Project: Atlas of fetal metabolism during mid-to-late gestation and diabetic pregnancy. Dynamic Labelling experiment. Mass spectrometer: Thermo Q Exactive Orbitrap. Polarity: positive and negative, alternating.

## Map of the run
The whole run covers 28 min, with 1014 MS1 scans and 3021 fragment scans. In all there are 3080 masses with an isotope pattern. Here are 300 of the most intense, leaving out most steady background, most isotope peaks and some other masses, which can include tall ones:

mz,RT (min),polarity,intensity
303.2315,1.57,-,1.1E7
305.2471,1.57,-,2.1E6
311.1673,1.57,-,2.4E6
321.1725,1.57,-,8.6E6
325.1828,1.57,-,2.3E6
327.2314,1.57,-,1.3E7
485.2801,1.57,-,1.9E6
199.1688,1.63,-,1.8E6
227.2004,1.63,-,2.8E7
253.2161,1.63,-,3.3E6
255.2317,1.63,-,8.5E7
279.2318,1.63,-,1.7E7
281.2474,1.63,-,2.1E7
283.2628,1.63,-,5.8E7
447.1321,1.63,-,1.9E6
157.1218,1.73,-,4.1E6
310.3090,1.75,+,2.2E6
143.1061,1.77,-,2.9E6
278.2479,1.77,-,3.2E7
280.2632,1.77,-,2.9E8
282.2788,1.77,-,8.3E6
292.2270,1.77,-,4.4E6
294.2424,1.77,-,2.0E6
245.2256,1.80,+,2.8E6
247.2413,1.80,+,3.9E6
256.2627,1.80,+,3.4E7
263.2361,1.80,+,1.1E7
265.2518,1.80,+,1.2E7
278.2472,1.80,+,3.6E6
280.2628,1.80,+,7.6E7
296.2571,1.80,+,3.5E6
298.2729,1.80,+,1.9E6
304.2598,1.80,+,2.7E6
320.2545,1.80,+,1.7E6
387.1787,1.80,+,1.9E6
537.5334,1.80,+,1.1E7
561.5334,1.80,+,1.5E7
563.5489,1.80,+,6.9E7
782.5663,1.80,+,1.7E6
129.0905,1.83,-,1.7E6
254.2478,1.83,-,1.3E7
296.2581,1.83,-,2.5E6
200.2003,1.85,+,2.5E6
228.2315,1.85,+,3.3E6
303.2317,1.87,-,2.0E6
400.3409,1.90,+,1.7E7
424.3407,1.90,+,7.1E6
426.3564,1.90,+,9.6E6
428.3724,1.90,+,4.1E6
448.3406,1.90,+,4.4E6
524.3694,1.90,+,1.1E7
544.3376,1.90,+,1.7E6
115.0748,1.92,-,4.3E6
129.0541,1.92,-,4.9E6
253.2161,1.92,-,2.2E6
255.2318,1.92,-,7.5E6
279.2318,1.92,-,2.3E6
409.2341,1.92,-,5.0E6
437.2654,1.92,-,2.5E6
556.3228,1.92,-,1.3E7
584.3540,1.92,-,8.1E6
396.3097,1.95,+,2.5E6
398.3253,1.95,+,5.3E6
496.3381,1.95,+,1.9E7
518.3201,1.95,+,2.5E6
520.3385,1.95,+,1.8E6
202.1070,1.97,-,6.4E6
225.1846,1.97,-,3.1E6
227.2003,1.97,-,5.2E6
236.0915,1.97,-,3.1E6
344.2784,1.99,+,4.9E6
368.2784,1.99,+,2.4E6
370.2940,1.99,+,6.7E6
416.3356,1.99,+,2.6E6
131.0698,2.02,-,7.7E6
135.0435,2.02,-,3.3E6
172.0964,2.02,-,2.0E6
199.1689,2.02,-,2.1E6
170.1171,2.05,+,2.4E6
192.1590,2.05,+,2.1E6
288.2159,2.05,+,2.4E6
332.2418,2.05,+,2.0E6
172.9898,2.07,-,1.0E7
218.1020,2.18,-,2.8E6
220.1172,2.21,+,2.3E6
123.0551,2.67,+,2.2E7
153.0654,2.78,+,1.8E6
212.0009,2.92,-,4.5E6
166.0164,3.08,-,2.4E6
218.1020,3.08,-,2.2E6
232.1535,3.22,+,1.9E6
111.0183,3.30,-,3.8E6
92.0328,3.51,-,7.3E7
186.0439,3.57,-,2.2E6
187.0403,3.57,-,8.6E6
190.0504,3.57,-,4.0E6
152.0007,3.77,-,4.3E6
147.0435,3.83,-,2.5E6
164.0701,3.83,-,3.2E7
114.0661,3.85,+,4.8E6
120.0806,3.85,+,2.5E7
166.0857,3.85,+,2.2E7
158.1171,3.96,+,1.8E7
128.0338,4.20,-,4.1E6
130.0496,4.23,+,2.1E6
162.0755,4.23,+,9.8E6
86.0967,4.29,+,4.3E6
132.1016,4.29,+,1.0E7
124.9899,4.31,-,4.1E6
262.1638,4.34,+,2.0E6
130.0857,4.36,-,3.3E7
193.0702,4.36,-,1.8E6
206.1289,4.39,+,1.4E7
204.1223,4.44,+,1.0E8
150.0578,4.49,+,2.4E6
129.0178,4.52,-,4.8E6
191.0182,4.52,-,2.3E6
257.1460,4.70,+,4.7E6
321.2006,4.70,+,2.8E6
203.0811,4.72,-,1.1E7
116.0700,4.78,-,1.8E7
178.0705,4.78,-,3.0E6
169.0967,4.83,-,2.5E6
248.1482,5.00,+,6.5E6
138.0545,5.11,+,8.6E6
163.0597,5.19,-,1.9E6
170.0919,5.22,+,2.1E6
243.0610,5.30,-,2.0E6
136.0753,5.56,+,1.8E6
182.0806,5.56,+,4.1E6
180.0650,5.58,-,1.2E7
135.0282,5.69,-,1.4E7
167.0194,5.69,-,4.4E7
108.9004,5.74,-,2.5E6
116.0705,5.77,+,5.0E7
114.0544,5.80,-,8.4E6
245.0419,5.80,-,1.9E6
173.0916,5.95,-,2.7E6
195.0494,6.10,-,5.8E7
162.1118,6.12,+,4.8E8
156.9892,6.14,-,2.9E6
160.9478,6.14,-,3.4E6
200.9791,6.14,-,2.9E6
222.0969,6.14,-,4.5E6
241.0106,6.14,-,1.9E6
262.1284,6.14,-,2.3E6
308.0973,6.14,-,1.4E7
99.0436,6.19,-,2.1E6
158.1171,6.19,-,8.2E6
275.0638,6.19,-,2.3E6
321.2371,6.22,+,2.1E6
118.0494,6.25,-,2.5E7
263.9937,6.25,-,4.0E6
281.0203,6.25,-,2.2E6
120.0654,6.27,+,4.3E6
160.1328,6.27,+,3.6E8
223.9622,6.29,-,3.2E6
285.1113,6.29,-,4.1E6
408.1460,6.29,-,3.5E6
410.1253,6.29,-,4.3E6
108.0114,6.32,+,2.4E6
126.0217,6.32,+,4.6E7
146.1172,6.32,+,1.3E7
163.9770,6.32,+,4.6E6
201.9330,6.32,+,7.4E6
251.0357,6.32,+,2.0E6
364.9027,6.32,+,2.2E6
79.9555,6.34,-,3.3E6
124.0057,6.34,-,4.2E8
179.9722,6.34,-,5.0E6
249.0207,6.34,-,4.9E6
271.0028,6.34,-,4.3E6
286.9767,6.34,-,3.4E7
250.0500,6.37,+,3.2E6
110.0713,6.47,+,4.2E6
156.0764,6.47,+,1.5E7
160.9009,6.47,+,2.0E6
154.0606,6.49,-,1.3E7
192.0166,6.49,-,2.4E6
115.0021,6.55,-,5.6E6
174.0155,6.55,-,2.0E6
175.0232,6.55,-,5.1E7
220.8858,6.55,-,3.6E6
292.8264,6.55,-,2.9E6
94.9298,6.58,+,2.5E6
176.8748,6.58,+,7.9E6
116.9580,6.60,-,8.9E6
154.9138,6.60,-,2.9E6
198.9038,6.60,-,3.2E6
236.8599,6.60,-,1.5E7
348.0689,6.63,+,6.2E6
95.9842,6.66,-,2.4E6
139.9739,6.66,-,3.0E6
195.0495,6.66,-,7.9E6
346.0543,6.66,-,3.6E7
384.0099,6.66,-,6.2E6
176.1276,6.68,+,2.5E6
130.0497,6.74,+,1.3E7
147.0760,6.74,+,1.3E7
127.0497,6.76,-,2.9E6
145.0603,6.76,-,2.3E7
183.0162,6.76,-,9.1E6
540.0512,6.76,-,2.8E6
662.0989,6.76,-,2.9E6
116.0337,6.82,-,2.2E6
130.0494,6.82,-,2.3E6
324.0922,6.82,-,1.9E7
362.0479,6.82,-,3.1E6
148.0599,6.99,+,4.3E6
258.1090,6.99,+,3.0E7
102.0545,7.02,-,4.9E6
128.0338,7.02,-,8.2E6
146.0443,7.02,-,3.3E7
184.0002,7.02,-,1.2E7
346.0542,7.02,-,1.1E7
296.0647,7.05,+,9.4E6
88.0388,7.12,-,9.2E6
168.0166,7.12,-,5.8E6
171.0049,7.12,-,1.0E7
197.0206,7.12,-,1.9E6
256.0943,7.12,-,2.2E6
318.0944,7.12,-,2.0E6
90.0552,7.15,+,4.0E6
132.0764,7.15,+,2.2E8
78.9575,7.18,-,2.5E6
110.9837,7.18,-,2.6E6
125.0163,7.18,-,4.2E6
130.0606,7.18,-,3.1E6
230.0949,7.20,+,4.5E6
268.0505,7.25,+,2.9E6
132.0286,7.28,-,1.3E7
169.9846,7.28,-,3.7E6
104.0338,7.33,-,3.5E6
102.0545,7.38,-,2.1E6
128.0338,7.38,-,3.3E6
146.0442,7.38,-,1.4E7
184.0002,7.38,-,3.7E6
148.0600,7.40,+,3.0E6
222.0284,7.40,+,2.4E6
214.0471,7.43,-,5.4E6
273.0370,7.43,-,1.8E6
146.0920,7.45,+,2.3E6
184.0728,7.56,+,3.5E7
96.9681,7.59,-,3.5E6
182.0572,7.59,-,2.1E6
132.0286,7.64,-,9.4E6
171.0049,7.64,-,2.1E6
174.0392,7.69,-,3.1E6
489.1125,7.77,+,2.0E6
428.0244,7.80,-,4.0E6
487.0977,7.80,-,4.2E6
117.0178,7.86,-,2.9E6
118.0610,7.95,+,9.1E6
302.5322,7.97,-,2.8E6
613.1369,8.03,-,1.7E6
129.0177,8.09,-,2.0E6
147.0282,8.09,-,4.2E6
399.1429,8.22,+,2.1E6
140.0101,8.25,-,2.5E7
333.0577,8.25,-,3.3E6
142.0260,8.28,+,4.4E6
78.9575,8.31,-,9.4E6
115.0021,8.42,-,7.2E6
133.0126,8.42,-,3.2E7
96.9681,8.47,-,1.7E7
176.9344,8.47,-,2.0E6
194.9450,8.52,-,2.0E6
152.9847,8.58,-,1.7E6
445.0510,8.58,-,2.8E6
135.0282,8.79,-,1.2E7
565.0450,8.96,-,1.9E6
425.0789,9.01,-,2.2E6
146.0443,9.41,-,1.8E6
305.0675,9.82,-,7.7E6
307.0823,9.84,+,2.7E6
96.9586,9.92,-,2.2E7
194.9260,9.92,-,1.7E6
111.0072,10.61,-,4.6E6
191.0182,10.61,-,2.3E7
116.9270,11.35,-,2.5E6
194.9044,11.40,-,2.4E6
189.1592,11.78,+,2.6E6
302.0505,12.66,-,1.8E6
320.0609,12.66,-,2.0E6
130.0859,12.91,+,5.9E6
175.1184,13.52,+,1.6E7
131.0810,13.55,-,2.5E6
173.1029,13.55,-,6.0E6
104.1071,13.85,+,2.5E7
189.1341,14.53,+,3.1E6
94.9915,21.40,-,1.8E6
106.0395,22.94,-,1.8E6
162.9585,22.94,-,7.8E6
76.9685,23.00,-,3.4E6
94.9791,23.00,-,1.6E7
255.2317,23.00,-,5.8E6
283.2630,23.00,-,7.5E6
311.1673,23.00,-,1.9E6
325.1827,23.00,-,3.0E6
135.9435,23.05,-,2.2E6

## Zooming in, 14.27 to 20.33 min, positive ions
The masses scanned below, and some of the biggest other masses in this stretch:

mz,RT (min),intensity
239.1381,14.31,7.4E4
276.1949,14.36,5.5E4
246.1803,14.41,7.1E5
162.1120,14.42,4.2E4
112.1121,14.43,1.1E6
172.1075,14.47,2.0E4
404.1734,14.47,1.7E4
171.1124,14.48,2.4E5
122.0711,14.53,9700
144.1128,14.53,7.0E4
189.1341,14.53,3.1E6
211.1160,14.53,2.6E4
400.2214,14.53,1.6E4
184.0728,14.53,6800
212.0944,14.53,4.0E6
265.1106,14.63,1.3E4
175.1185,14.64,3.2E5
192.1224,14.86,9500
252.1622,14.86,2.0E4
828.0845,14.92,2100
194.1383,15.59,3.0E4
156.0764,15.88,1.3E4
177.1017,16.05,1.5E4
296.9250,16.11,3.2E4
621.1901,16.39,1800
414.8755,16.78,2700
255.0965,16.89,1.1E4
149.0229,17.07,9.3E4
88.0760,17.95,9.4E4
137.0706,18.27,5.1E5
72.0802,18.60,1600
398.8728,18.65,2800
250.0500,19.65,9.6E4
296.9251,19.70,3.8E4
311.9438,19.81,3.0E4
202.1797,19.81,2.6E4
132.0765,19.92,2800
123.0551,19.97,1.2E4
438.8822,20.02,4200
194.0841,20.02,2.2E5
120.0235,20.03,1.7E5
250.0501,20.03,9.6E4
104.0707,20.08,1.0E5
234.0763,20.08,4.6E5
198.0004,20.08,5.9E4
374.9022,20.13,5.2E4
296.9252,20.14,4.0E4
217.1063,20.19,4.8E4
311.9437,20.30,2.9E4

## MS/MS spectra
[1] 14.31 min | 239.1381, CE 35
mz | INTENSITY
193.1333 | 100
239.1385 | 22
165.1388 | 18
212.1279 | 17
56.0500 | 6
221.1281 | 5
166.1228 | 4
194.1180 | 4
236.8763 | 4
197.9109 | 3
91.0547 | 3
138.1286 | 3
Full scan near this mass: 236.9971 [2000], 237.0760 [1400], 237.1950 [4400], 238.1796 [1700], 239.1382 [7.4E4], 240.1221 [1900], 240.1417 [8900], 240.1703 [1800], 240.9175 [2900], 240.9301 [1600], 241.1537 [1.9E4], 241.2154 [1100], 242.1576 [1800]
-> Ion formula C12H19N2O3+; adduct and structure open. (p = 0.98). Class: Carboxylic acids and derivatives.
Candidates for C12H18N2O3 [M+H]+, with the chance of each:
O=C(O)C1C2CNCC(C2)C2CCCC(=O)N21 0.04
2-amino-6-(2-formyl-5-methylpyrrol-1-yl)hexanoic acid, Cc1ccc(C=O)n1CCCCC(N)C(=O)O (in silico) 0.04
O=C(O)C1CC2(CN1)CC1(CCCC1)NC2=O 0.03
not listed 0.89
Peak formulas, by exact mass:
56.0500 C3H6N+
165.1388 C10H17N2+ loss of C2H2O3
166.1228 C10H16NO+ loss of C2H3NO2
193.1333 C11H17N2O+ loss of CH2O2
194.1180 C11H16NO2+ loss of CH3NO
212.1279 C11H18NO3+ loss of HCN
221.1281 C12H17N2O2+ loss of H2O
239.1385 C12H19N2O3+ precursor

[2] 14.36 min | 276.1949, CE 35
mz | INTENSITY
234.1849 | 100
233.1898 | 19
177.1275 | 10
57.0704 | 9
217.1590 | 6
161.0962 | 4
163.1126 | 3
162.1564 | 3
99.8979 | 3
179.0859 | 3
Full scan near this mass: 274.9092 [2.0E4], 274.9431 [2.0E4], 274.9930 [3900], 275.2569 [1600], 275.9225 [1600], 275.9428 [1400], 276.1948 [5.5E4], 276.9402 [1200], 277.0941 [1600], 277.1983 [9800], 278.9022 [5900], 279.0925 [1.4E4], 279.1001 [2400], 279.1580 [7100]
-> Ion formula C17H26NO2+; adduct and structure open. (p = 0.99).
Peak formulas, by exact mass:
57.0704 C4H9+
177.1275 C12H17O+ loss of C5H9NO
217.1590 C15H21O+ loss of C2H5NO
233.1898 C16H25O+ loss of HNCO
234.1849 C15H24NO+ loss of C2H2O

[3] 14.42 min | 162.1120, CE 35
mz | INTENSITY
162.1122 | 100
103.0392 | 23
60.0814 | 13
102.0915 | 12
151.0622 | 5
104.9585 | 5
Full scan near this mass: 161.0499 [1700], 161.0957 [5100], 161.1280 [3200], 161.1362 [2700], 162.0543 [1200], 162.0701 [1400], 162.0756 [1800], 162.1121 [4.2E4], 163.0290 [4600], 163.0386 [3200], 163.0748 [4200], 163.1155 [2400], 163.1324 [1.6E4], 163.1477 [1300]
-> Ion formula C7H16NO3+; adduct and structure open. (p = 1.00).
Peak formulas, by exact mass:
60.0814 C3H10N+
102.0915 C5H12NO+ loss of C2H4O2
103.0392 C4H7O3+ loss of C3H9N
162.1122 C7H16NO3+ precursor

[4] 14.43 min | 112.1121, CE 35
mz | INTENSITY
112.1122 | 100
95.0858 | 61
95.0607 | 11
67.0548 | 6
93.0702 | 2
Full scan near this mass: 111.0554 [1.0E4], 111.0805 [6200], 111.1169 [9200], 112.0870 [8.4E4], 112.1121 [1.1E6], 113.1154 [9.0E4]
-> Ion formula C7H14N+; adduct and structure open. (p = 1.00).
Peak formulas, by exact mass:
67.0548 C5H7+ loss of C2H7N
95.0858 C7H11+ loss of NH3
112.1122 C7H14N+ precursor

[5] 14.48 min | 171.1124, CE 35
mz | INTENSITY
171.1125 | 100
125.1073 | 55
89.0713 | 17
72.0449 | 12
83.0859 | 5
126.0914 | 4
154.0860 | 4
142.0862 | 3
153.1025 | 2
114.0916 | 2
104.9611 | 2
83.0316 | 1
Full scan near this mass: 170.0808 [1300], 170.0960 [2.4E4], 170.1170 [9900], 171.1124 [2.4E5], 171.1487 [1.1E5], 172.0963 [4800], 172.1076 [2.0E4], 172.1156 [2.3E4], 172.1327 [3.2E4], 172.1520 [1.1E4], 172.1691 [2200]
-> Ion formula C8H15N2O2+; adduct and structure open. (p = 0.99).
Peak formulas, by exact mass:
72.0449 C3H6NO+ loss of C5H9NO
83.0859 C6H11+ loss of C2H4N2O2
89.0713 C3H9N2O+ loss of C5H6O
125.1073 C7H13N2+ loss of CH2O2
126.0914 C7H12NO+ loss of CH3NO
142.0862 C7H12NO2+ loss of CH3N
154.0860 C8H12NO2+ loss of NH3
171.1125 C8H15N2O2+ precursor

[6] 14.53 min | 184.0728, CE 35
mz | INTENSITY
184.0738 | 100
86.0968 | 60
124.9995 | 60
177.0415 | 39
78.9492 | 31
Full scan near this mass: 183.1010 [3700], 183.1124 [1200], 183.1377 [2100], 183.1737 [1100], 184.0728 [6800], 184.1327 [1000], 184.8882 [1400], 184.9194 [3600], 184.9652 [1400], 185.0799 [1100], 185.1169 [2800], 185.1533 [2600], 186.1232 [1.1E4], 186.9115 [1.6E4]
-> Ion formula C5H15NO4P+; adduct and structure open. (p = 0.92). Class: Organic phosphoric acids and derivatives.
Peak formulas, by exact mass:
86.0968 C5H12N+ loss of H3PO4
124.9995 C2H6O4P+ loss of C3H9N
184.0738 C5H15NO4P+ precursor

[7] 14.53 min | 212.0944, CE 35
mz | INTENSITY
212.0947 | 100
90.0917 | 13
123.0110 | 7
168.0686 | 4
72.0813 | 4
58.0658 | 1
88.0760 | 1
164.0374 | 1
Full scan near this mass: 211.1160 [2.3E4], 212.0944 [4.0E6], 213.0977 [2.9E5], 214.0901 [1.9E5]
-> Ion formula C7H18NO4S+; adduct and structure open. (p = 1.00). Class: Organic sulfonic acids and derivatives.
Peak formulas, by exact mass:
58.0658 C3H8N+
72.0813 C4H10N+
88.0760 C4H10NO+
90.0917 C4H12NO+
123.0110 C3H7O3S+ loss of C4H11NO
164.0374 C5H10NO3S+
168.0686 C5H14NO3S+ loss of C2H4O
212.0947 C7H18NO4S+ precursor

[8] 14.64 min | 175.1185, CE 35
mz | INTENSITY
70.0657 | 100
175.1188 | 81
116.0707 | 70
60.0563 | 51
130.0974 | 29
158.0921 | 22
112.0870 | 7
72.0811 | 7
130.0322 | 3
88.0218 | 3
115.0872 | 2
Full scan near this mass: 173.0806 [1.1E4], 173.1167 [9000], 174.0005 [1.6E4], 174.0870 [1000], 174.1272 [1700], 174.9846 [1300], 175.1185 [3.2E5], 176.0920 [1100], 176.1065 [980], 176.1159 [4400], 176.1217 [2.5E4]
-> Putatively Arginine (C6H14N4O2, [M+H]+): N=C(N)NCCCC(N)C(=O)O. Compound class: Carboxylic acids and derivatives.
Peak formulas, by exact mass:
70.0657 C4H8N+
72.0811 C4H10N+
112.0870 C5H10N3+ loss of CH5NO2
115.0872 C5H11N2O+ loss of CH4N2O
116.0707 C5H10NO2+ from *CCCC(N)C(=O)O
130.0974 C5H12N3O+ loss of CH3NO
158.0921 C6H12N3O2+ loss of NH3
175.1188 C6H15N4O2+ precursor

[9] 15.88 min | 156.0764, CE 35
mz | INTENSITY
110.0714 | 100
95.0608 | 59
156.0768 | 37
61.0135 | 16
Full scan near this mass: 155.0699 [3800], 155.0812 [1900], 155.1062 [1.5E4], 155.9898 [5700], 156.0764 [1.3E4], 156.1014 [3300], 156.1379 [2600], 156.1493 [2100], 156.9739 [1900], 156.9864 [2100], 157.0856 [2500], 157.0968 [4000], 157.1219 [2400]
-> C6H10N3O2+; most likely C6H9N3O2 as [M+H]+. No structure assigned. (p = 0.79) The spectrum may be mixed.
Candidates for C6H9N3O2 [M+H]+, with the chance of each:
histidine, NC(Cc1c[nH]cn1)C(=O)O 0.38
3-Imidazolyl-alanine, NC(Cc1ncc[nH]1)C(=O)O 0.14
Cc1ncc(N)n1CC(=O)O (in silico) 0.06
not listed 0.42
Peak formulas, by exact mass:
95.0608 C5H7N2+ loss of CH3NO2
110.0714 C5H8N3+ loss of CH2O2
156.0768 C6H10N3O2+ precursor

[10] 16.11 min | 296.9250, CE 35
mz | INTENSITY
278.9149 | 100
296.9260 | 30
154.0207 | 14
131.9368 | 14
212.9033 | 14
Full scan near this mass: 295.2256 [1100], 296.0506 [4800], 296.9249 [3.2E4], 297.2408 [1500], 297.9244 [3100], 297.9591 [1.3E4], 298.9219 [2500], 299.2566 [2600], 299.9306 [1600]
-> Reads as inorganic or metal-containing ion. (p = 0.65)

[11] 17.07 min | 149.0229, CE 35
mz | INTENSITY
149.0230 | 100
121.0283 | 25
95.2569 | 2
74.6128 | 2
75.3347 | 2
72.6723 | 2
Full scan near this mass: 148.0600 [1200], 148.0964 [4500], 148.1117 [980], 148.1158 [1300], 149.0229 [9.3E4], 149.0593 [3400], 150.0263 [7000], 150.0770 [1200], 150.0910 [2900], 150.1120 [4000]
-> Ion formula C8H5O3+; adduct and structure open. A better scan would help confirm this. (p = 0.98).
Peak formulas, by exact mass:
121.0283 C7H5O2+ loss of CO
149.0230 C8H5O3+ precursor

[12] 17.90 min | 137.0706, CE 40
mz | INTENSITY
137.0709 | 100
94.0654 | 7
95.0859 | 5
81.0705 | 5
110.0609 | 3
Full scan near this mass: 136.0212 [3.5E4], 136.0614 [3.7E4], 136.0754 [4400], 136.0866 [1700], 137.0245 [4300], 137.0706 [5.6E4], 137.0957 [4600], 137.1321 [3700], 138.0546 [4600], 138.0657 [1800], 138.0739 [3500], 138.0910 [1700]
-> Tentatively 1-Methylnicotinamide, C[n+]1cccc(C(N)=O)c1 (C7H9N2O, [M]+). (p = 0.54). Class: Pyridines and derivatives.
Candidates for C7H9N2O [M]+, with the chance of each:
1-Methylnicotinamide, C[n+]1cccc(C(N)=O)c1 0.54
not listed 0.46
Peak formulas, by exact mass:
81.0705 C6H9+ loss of CN2O
94.0654 C6H8N+ loss of HNCO
110.0609 C6H8NO+ loss of HCN
137.0709 C7H9N2O+ precursor

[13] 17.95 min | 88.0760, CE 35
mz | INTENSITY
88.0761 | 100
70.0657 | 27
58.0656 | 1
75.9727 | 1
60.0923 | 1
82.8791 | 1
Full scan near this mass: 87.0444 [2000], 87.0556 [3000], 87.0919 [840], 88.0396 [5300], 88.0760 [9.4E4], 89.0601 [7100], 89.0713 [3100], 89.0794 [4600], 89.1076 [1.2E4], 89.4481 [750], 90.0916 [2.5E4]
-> Mass differences fit H2O to 70.0657. Formula candidates: C4H10NO+, score 0.64. If right, neutral C4H9NO, [M+H]+. If C4H10NO+: fragments: 70.0657 C4H8N+, 58.0656 C3H8N+.

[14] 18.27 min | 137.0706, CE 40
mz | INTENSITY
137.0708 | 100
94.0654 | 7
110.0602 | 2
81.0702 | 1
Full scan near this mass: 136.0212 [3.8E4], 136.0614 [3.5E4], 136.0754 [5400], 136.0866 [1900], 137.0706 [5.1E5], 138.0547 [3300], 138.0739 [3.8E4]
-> Tentatively 1-Methylnicotinamide, C[n+]1cccc(C(N)=O)c1 (C7H9N2O, [M]+). (p = 0.54). Class: Pyridines and derivatives.
Candidates for C7H9N2O [M]+, with the chance of each:
1-Methylnicotinamide, C[n+]1cccc(C(N)=O)c1 0.54
not listed 0.46
Peak formulas, by exact mass:
81.0702 C6H9+ loss of CN2O
94.0654 C6H8N+ loss of HNCO
110.0602 C6H8NO+ loss of HCN
137.0708 C7H9N2O+ precursor

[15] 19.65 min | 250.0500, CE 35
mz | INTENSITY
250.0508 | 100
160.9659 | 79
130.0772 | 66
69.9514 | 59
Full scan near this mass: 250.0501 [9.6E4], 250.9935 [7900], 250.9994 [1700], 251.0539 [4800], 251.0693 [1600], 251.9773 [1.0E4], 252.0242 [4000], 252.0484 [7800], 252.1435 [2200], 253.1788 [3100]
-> Ion formula C7H17KNO4S+; adduct and structure open. Another ion of the same compound would help confirm this.

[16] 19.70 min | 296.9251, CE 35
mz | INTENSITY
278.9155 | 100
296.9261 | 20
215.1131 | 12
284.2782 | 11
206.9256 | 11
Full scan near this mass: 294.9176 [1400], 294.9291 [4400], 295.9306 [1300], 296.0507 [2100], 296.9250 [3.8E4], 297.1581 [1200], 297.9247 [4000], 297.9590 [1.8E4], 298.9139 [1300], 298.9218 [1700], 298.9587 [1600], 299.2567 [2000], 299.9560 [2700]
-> Reads as inorganic or metal-containing ion. (p = 0.65)

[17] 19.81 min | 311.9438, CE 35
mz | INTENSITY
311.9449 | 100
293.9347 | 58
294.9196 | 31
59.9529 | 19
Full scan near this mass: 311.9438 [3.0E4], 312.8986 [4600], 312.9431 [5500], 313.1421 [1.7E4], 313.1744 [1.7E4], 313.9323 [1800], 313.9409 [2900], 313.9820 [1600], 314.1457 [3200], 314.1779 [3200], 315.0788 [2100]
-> Reads as inorganic or metal-containing ion. (p = 0.80)

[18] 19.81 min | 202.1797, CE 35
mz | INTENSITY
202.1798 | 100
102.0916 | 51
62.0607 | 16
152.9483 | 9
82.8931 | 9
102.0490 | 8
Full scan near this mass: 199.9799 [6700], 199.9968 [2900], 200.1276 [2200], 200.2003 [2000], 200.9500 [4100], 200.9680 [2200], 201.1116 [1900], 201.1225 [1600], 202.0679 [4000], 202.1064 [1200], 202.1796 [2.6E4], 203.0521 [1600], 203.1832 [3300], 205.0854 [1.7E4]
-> Likely 4-Hydroxy-1-(2-hydroxyethyl)-2,2,6,6-tetramethylpiperidine, CC1(C)CC(O)CC(C)(C)N1CCO (C11H23NO2, [M+H]+). (p = 0.77).
Candidates for C11H23NO2 [M+H]+, with the chance of each:
4-Hydroxy-1-(2-hydroxyethyl)-2,2,6,6-tetramethylpiperidine, CC1(C)CC(O)CC(C)(C)N1CCO 0.77
1-(methoxymethyl)-2,2,6,6-tetramethylpiperidin-4-ol, COCN1C(C)(C)CC(O)CC1(C)C 0.04
not listed 0.19
Peak formulas, by exact mass:
62.0607 C2H8NO+
102.0916 C5H12NO+
202.1798 C11H24NO2+ precursor

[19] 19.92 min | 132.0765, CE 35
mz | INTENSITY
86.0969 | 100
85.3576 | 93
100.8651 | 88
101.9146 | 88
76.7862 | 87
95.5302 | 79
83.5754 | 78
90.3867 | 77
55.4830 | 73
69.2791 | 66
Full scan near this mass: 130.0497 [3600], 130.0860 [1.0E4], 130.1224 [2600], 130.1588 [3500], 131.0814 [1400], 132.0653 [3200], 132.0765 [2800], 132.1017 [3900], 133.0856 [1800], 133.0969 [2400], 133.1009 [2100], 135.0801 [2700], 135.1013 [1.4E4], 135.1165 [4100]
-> Tentative composition C4H10N3O2+. Much of the strong signal is not assigned to this ion. The spectrum may be mixed.

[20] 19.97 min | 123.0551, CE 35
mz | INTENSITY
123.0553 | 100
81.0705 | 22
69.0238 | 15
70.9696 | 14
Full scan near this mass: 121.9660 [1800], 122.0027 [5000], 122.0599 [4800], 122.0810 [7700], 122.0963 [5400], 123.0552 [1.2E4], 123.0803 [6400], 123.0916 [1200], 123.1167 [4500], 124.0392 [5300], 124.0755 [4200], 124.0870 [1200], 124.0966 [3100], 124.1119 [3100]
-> Ion formula C6H7N2O+; adduct and structure open. A better scan would help confirm this. The spectrum may be mixed.

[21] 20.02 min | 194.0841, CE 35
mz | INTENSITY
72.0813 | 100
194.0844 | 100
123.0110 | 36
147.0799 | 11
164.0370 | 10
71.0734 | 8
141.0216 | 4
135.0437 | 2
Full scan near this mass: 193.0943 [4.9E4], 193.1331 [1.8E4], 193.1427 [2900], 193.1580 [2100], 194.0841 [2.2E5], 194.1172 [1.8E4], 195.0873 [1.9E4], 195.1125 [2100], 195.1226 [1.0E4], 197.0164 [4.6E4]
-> Tentative composition C7H16NO3S+. (p = 0.77).
Peak formulas, by exact mass:
72.0813 C4H10N+
123.0110 C3H7O3S+ loss of C4H9N
164.0370 C5H10NO3S+ loss of C2H6
194.0844 C7H16NO3S+ precursor

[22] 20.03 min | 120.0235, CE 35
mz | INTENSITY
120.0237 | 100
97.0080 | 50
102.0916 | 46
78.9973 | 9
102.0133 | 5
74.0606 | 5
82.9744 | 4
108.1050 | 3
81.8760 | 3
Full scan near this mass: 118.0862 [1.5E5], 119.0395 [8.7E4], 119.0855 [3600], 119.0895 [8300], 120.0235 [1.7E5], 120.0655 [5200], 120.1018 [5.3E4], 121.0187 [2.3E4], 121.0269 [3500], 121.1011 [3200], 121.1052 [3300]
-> Mass differences fit H2O to 102.0133.

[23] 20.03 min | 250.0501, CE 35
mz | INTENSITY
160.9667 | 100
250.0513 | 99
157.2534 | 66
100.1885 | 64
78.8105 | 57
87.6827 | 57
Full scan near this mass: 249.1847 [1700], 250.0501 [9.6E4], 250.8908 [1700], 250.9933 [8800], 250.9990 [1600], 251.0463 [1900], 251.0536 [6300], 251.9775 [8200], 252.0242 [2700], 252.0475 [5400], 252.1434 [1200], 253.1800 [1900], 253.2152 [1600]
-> Ion formula C7H17KNO4S+; adduct and structure open. Another ion of the same compound would help confirm this. Much of the strong signal is not assigned to this ion.

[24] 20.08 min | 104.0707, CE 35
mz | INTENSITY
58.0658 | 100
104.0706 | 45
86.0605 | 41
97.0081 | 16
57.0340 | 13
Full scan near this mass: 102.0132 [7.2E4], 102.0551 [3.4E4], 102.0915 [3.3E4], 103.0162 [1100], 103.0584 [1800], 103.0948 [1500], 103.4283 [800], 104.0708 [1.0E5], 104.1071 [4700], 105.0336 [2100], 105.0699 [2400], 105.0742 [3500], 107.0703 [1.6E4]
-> Tentatively 3-aminoisobutanoic acid, CC(CN)C(=O)O or a related isomer (C4H9NO2, [M+H]+). (p = 0.58).
Candidates for C4H9NO2 [M+H]+, with the chance of each:
3-aminoisobutanoic acid, CC(CN)C(=O)O 0.49
not listed 0.51
Peak formulas, by exact mass:
57.0340 C3H5O+ loss of CH5NO
58.0658 C3H8N+ loss of CH2O2
86.0605 C4H8NO+ loss of H2O
104.0706 C4H10NO2+ precursor

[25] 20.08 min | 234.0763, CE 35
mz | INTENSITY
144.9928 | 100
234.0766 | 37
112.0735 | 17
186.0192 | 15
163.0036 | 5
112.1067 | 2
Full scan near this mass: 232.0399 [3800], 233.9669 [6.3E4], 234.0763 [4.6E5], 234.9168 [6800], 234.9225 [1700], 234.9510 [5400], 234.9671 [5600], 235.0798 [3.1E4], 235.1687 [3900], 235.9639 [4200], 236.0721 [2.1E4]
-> Tentatively C[N+](C)(CCO)CCCS(=O)(=O)[O-] (C7H17NO4S, [M+Na]+). (p = 0.53). Class: Organic sulfonic acids and derivatives.
Candidates for C7H17NO4S [M+Na]+, with the chance of each:
C[N+](C)(CCO)CCCS(=O)(=O)[O-] 0.53
not listed 0.47
Peak formulas, by exact mass:
112.0735 C4H11NNaO+
144.9928 C3H6NaO3S+ loss of C4H11NO
163.0036 C3H8NaO4S+ loss of C4H9N
234.0766 C7H17NNaO4S+ precursor

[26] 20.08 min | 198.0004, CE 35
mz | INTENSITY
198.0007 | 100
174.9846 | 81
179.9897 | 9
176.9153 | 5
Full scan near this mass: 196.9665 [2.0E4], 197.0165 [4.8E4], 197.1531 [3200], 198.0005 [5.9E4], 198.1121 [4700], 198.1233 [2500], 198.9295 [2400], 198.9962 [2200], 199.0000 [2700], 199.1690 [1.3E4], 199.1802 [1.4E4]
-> Reads as inorganic or metal-containing ion. A better scan would help confirm this. (p = 0.78)

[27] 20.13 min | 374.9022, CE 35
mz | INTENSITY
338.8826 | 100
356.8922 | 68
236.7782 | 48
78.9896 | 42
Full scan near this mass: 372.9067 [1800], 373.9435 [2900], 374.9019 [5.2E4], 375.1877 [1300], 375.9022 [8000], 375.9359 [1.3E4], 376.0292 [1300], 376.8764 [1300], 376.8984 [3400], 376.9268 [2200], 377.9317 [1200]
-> Reads as inorganic or metal-containing ion. (p = 0.65)

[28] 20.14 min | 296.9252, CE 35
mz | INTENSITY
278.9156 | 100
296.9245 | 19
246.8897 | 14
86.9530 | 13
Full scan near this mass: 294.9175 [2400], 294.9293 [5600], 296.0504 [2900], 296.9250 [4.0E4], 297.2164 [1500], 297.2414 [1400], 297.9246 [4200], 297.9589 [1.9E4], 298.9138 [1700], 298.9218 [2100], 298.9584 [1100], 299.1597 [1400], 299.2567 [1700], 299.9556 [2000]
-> Tentative composition C5H7NaO7PS2+. (p = 0.84).
Peak formulas, by exact mass:
278.9156 C5H5NaO6PS2+ loss of H2O
296.9245 C5H7NaO7PS2+ precursor

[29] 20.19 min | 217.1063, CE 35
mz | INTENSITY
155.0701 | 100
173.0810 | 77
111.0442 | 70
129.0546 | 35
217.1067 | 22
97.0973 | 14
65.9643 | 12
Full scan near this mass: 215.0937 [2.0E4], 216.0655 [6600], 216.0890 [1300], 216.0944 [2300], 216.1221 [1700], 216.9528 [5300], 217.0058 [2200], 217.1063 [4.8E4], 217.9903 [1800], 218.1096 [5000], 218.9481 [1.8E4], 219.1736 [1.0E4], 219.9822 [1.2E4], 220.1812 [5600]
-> C10H17O5+; most likely C10H16O5 as [M+H]+. No structure assigned. A better scan would help confirm this. (p = 0.76).
Peak formulas, by exact mass:
111.0442 C6H7O2+
129.0546 C6H9O3+ loss of C4H8O2
155.0701 C8H11O3+ loss of C2H6O2
173.0810 C8H13O4+ loss of C2H4O
217.1067 C10H17O5+ precursor

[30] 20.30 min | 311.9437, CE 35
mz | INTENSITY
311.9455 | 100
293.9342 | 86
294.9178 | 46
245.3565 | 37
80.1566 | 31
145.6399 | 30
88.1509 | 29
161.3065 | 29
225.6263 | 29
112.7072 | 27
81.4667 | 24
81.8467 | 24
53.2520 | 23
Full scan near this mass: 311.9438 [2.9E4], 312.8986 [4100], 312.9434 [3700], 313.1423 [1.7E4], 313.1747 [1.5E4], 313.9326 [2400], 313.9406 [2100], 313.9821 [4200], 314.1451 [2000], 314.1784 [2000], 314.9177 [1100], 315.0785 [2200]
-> Reads as inorganic or metal-containing ion. (p = 0.80)

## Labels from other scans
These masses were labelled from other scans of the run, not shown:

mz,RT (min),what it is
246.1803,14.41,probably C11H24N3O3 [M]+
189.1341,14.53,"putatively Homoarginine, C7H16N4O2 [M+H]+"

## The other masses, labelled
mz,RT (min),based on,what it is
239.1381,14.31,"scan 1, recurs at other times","C12H19N2O3+ (perhaps background, or a peak's tail)"
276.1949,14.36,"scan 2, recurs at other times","C17H26NO2+ (perhaps background, or a peak's tail)"
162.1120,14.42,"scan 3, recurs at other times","C7H16NO3+ (perhaps background, or a peak's tail)"
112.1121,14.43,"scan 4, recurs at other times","C7H14N+ (perhaps background, or a peak's tail)"
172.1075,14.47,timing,probably [M+H-NH3]+ of the molecule that gives 189.1341 (putatively Homoarginine)
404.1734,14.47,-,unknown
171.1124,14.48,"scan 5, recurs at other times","C8H15N2O2+ (perhaps background, or a peak's tail)"
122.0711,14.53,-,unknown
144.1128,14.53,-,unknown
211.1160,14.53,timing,probably [M+Na]+ of the molecule that gives 189.1341 (putatively Homoarginine)
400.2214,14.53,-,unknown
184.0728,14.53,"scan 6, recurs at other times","C5H15NO4P+ (perhaps background, or a peak's tail)"
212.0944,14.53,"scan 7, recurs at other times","C7H18NO4S+ (perhaps background, or a peak's tail)"
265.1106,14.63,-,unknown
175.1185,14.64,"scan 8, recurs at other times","putatively Arginine, C6H14N4O2 [M+H]+ (perhaps background, or a peak's tail)"
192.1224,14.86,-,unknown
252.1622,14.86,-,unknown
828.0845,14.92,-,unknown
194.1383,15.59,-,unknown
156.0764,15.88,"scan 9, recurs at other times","probably C6H9N3O2 [M+H]+ (the spectrum may be mixed) (perhaps background, or a peak's tail)"
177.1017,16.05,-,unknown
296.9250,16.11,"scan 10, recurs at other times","probably an inorganic or metal-containing ion (perhaps background, or a peak's tail)"
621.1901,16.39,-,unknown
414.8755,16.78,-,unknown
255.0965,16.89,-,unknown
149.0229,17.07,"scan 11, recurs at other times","probably C8H5O3+ (perhaps background, or a peak's tail)"
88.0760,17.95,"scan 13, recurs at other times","unknown (perhaps background, or a peak's tail)"
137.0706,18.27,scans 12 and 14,"tentatively 1-Methylnicotinamide, C7H9N2O [M]+"
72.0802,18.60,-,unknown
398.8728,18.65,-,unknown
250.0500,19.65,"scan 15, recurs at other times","probably C7H17KNO4S+ (perhaps background, or a peak's tail)"
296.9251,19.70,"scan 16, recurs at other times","probably an inorganic or metal-containing ion (perhaps background, or a peak's tail)"
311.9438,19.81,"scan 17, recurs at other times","probably an inorganic or metal-containing ion (perhaps background, or a peak's tail)"
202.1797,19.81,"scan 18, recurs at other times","likely 4-Hydroxy-1-(2-hydroxyethyl)-2,2,6,6-tetramethylpiperidine, C11H23NO2 [M+H]+, usually a lab contaminant (perhaps background, or a peak's tail)"
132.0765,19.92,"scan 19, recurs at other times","tentatively C4H10N3O2+ (the spectrum may be mixed) (perhaps background, or a peak's tail)"
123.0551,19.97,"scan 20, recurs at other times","probably C6H7N2O+ (the spectrum may be mixed) (perhaps background, or a peak's tail)"
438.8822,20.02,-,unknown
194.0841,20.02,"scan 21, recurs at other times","tentatively C7H16NO3S+ (perhaps background, or a peak's tail)"
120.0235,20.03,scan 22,unknown
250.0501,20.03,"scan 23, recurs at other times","probably C7H17KNO4S+ (the spectrum may be mixed) (perhaps background, or a peak's tail)"
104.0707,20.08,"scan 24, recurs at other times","tentatively 3-aminoisobutanoic acid or an isomer, C4H9NO2 [M+H]+ (perhaps background, or a peak's tail)"
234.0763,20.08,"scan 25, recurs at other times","tentatively C[N+](C)(CCO)CCCS(=O)(=O)[O-], C7H17NO4S [M+Na]+, usually a lab contaminant (perhaps background, or a peak's tail)"
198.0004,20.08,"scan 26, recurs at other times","probably an inorganic or metal-containing ion (perhaps background, or a peak's tail)"
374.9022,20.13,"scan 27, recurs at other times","probably an inorganic or metal-containing ion (perhaps background, or a peak's tail)"
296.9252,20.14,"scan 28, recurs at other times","tentatively C5H7NaO7PS2+ (perhaps background, or a peak's tail)"
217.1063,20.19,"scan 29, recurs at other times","probably C10H16O5 [M+H]+ (perhaps background, or a peak's tail)"
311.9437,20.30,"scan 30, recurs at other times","probably an inorganic or metal-containing ion (perhaps background, or a peak's tail)"

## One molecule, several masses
- At 14.53 min, 3 masses probably come from one molecule, putatively Homoarginine (C7H16N4O2): 189.1341 [M+H]+, 211.1160 [M+Na]+ and 172.1075 [M+H-NH3]+.